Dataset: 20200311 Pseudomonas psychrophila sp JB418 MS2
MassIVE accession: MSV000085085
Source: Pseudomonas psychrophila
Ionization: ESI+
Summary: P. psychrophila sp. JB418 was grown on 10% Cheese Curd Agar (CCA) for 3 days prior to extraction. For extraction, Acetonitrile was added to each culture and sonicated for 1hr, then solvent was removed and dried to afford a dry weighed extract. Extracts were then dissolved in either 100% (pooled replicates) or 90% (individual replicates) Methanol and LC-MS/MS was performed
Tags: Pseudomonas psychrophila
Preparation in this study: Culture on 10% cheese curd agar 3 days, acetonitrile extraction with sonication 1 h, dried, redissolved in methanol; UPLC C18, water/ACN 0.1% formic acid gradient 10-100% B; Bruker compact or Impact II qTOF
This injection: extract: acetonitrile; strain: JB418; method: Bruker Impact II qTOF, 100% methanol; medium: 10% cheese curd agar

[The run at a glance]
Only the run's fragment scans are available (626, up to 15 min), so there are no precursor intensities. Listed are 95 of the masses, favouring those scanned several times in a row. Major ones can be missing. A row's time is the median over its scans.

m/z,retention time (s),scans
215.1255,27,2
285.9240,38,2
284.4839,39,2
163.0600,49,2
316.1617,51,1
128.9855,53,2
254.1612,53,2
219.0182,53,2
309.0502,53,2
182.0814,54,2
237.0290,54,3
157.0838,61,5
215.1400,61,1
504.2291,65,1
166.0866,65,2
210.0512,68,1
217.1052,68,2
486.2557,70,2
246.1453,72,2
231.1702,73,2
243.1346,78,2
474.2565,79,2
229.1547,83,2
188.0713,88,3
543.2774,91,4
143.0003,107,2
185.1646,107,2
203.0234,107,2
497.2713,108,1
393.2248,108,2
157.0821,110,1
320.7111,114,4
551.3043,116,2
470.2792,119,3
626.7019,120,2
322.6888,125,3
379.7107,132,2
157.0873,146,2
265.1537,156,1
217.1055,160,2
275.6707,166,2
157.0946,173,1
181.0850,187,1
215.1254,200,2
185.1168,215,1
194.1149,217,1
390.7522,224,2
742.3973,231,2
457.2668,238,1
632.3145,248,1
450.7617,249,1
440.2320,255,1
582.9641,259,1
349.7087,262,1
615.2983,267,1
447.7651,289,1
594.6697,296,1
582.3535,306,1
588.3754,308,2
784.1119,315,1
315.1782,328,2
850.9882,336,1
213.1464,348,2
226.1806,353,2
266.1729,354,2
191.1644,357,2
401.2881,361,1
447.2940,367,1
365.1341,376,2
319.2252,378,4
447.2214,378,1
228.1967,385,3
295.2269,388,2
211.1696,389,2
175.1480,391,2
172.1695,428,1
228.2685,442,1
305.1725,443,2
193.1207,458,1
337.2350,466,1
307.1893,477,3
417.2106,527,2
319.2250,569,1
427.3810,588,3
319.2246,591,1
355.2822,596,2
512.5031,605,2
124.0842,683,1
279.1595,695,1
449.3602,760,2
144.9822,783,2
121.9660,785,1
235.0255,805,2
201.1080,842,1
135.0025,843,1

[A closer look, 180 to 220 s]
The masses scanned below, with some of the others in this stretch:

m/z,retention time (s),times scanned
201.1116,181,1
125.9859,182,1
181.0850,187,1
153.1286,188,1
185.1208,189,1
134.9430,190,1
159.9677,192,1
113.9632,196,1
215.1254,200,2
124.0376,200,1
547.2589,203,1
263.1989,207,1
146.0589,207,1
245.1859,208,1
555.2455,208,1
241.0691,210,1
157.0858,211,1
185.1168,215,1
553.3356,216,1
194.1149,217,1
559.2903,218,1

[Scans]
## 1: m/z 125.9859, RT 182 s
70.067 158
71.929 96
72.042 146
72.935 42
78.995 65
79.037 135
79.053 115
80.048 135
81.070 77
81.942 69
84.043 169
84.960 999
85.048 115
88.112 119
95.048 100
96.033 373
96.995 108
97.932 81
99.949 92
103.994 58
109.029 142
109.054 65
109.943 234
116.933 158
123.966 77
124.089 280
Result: No confident formula. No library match.

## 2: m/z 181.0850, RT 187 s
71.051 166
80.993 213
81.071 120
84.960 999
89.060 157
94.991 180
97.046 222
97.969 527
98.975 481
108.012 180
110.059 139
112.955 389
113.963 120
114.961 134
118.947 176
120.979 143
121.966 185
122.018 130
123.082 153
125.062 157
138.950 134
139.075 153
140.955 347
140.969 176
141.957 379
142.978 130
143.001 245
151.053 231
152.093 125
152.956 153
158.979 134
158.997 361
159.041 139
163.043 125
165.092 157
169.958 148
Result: Losses from the precursor: C2H2O to 139.075. Fragments with one fitting formula: 165.092 C10H13O2+, 89.060 C4H9O2+. Possible markers: 89.060 (polyethylene glycol unit). No confident formula. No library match.

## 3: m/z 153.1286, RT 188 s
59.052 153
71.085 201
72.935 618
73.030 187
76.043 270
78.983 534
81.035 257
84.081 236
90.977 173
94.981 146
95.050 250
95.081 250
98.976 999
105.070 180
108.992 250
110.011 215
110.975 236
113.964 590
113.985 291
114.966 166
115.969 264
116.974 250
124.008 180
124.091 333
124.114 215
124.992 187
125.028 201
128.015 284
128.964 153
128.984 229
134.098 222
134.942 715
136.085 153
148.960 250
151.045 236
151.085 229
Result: Fragments with one fitting formula: 71.085 C5H11+. No confident formula. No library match.

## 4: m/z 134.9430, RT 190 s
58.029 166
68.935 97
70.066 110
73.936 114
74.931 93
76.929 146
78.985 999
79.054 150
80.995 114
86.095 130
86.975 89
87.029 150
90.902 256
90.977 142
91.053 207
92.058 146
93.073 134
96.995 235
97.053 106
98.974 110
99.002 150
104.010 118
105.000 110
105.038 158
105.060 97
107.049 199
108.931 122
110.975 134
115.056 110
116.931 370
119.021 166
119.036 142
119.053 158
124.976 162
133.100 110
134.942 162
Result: No confident formula. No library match.

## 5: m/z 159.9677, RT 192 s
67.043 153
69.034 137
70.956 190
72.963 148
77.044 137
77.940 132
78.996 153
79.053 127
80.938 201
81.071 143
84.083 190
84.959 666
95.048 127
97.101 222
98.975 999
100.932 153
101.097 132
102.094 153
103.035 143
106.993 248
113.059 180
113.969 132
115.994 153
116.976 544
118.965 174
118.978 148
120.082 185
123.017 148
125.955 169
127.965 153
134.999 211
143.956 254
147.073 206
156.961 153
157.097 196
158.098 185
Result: No confident formula. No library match.

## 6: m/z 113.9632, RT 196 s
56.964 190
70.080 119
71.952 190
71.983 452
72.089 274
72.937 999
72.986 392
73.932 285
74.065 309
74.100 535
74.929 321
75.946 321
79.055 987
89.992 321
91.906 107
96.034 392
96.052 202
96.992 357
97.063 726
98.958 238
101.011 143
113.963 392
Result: Losses from the precursor: C2H2O to 71.952. No confident formula. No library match.

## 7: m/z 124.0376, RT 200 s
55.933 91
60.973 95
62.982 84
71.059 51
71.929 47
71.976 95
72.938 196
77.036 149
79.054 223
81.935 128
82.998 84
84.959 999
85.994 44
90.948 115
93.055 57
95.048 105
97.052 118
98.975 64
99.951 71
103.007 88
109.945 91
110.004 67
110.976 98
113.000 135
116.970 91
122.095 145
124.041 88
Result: No confident formula. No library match.

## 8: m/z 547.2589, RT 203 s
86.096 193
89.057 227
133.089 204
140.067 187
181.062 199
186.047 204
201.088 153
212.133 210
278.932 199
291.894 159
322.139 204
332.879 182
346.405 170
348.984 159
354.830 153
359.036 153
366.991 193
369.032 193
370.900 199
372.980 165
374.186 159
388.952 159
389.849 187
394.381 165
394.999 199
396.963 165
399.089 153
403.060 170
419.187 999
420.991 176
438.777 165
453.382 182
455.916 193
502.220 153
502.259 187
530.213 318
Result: Fragments with one fitting formula: 86.096 C5H12N+. Possible markers: 86.096 (leucine or isoleucine immonium). No confident formula. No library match.

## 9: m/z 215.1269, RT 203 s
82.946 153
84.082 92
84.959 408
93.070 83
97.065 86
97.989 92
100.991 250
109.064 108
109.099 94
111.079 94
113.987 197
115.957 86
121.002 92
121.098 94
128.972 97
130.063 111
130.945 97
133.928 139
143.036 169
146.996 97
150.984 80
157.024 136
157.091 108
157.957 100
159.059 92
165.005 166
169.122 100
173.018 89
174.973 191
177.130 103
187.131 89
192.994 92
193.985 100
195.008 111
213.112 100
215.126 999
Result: Losses from the precursor: CO to 187.131, CH2O2 to 169.122. Fragments with one fitting formula: 93.070 C7H9+. No confident formula. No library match.

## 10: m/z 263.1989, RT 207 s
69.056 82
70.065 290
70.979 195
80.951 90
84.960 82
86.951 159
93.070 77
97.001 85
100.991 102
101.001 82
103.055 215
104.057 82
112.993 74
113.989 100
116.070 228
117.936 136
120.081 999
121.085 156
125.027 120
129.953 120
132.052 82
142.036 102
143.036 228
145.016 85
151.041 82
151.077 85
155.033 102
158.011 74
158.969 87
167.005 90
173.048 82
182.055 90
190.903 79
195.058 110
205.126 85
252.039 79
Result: Fragments with one fitting formula: 93.070 C7H9+, 70.065 C4H8N+. Possible markers: 70.065 (proline immonium). No confident formula. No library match.

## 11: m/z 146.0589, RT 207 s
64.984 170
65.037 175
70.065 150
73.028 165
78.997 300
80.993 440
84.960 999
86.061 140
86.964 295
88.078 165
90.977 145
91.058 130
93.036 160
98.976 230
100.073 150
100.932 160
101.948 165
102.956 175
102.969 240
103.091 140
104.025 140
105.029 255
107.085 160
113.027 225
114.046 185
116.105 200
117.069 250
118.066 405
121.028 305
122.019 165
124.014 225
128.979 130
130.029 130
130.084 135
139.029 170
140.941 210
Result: Fragments with one fitting formula: 118.066 C8H8N+, 73.028 C3H5O2+, 70.065 C4H8N+. Possible markers: 70.065 (proline immonium). No confident formula. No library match.

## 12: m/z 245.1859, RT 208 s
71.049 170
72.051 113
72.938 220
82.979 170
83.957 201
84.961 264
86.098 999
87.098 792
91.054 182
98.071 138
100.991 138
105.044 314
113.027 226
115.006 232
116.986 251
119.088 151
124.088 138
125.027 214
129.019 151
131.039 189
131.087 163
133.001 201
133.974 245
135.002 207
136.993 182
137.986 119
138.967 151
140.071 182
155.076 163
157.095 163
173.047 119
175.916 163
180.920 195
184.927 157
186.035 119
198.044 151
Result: No confident formula. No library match.

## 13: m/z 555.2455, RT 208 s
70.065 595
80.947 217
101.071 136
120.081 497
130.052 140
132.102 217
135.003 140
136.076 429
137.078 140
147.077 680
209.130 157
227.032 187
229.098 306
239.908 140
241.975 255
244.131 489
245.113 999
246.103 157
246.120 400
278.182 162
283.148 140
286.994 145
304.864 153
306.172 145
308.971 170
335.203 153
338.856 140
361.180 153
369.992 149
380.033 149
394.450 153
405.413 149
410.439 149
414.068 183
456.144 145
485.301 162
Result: Tentative composition C28H35N4O8+. (p = 0.54).
Chance of each structure for C28H34N4O8 [M+H]+:
NC(Cc1ccccc1)C(=O)NC(Cc1ccc(O)cc1)C(=O)N1CCCC1C(=O)NC(CCC(=O)O)C(=O)O (in silico) (0.11)
none of these (0.89)
Peak assignments:
361.180 C24H25O3+
306.172 C20H22N2O+•
246.103 C16H12N3+
245.113 C10H17N2O5+
229.098 C13H13N2O2+
147.077 C5H11N2O3+
136.076 C8H10NO+
135.003 C2H3N2O5+
132.102 C6H14NO2+
130.052 C8H6N2+•
120.081 C8H10N+
101.071 C4H9N2O+
70.065 C4H8N+

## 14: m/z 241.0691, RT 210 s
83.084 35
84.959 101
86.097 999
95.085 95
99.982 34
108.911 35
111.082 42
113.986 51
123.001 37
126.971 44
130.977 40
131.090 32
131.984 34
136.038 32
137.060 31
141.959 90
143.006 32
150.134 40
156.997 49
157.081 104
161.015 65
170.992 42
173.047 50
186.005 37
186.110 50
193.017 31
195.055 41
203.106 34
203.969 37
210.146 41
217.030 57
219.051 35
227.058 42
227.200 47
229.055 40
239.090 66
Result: Fragments with one fitting formula: 95.085 C7H11+. No confident formula. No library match.

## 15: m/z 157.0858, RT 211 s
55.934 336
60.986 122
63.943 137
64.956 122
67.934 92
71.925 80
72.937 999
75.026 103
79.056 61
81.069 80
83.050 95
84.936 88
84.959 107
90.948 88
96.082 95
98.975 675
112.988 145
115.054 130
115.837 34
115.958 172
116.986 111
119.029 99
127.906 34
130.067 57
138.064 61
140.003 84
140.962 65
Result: Fragments with one fitting formula: 96.082 C6H10N+, 83.050 C5H7O+, 81.069 C6H9+. No confident formula. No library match.

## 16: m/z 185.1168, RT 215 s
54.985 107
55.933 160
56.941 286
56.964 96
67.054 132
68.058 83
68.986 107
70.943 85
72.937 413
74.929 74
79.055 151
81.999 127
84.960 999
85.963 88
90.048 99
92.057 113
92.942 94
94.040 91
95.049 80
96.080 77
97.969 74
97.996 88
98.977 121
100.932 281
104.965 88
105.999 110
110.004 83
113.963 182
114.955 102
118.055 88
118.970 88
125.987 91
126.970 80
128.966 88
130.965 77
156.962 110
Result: Tentative composition C10H17O3+. Some main peaks are unassigned, so the spectrum may be mixed.

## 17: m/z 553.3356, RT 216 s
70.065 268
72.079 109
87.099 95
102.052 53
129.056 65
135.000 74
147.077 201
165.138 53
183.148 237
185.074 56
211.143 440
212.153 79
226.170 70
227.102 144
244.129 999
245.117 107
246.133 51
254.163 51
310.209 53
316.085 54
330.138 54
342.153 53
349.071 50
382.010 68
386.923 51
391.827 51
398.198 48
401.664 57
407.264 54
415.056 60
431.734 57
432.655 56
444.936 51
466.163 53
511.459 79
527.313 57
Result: Tentative composition C26H45N6O7+. (p = 0.58).
Chance of each structure for C26H44N6O7 [M+H]+:
CC(C)CC(N)C(=O)N1CCCC1C(=O)NC(C(=O)N1CCCC1C(=O)NC(CCC(N)=O)C(=O)O)C(C)C (0.21)
none of these (0.79)
Peak assignments:
407.264 C21H35N4O4+
398.198 C23H28NO5+
330.138 C12H20N5O6+
310.209 C11H28N5O5+
245.117 C15H17O3+
244.129 C10H18N3O4+
227.102 C10H15N2O4+
211.143 C11H19N2O2+
183.148 C10H19N2O+
165.138 C10H17N2+
147.077 C5H11N2O3+
70.065 C4H8N+

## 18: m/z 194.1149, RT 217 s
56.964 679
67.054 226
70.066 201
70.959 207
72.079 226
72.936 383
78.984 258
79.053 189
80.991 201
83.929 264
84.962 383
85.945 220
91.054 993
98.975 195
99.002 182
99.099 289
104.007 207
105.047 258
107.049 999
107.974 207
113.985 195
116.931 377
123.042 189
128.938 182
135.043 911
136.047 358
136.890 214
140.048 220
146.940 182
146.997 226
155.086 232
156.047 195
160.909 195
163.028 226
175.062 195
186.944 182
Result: Fragments with one fitting formula: 70.066 C4H8N+, 67.054 C5H7+. Possible markers: 70.066 (proline immonium). No confident formula. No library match.

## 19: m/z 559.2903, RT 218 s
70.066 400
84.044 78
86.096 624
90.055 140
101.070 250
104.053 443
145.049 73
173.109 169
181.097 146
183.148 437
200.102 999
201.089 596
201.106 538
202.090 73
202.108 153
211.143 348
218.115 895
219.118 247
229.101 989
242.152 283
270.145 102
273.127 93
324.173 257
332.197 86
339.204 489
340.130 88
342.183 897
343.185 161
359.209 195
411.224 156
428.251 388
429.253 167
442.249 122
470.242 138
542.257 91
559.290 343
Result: Likely formula C24H42N6O7S ([M+H]+, ion C24H43N6O7S+). (p = 0.97). Likely class: Polypeptides.
Chance of each structure for C24H42N6O7S [M+H]+:
CCC(C)C(NC(=O)C1CCCN1C(=O)C(N)CCSC)C(=O)NC(CCC(N)=O)C(=O)NC(C)C(=O)O (0.29)
CSCCC(N)C(=O)N1CCCC1C(=O)NC(CC(C)C)C(=O)NC(CCC(N)=O)C(=O)NC(C)C(=O)O (in silico) (0.05)
none of these (0.66)
Peak assignments:
559.290 C24H43N6O7S+ precursor
470.242 C21H36N5O5S+ (C3H7NO2 lost)
442.249 C20H36N5O4S+
332.197 C18H26N3O3+
324.173 C16H26N3O2S+
270.145 C12H20N3O4+
211.143 C11H19N2O2+
201.106 C9H17N2OS+
201.089 C9H9N6+
200.102 C8H14N3O3+
181.097 C9H13N2O2+
145.049 C6H9O4+
104.053 C4H10NS+
90.055 C3H8NO2+
86.096 C5H12N+
84.044 C4H6NO+
70.066 C4H8N+

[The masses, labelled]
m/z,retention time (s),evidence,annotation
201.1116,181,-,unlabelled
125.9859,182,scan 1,unlabelled
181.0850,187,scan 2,unlabelled
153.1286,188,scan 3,unlabelled
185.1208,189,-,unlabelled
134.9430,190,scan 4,unlabelled
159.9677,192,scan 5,unlabelled
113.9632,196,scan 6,unlabelled
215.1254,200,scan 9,unlabelled
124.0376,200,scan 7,unlabelled
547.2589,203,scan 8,unlabelled
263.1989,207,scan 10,unlabelled
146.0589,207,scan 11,unlabelled
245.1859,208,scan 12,unlabelled
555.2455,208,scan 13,tentatively C28H35N4O8+
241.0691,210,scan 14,unlabelled
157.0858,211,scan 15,unlabelled
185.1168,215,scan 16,tentatively C10H17O3+ (the spectrum may be mixed)
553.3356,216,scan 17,tentatively C26H45N6O7+
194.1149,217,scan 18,unlabelled
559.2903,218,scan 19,probably C24H42N6O7S [M+H]+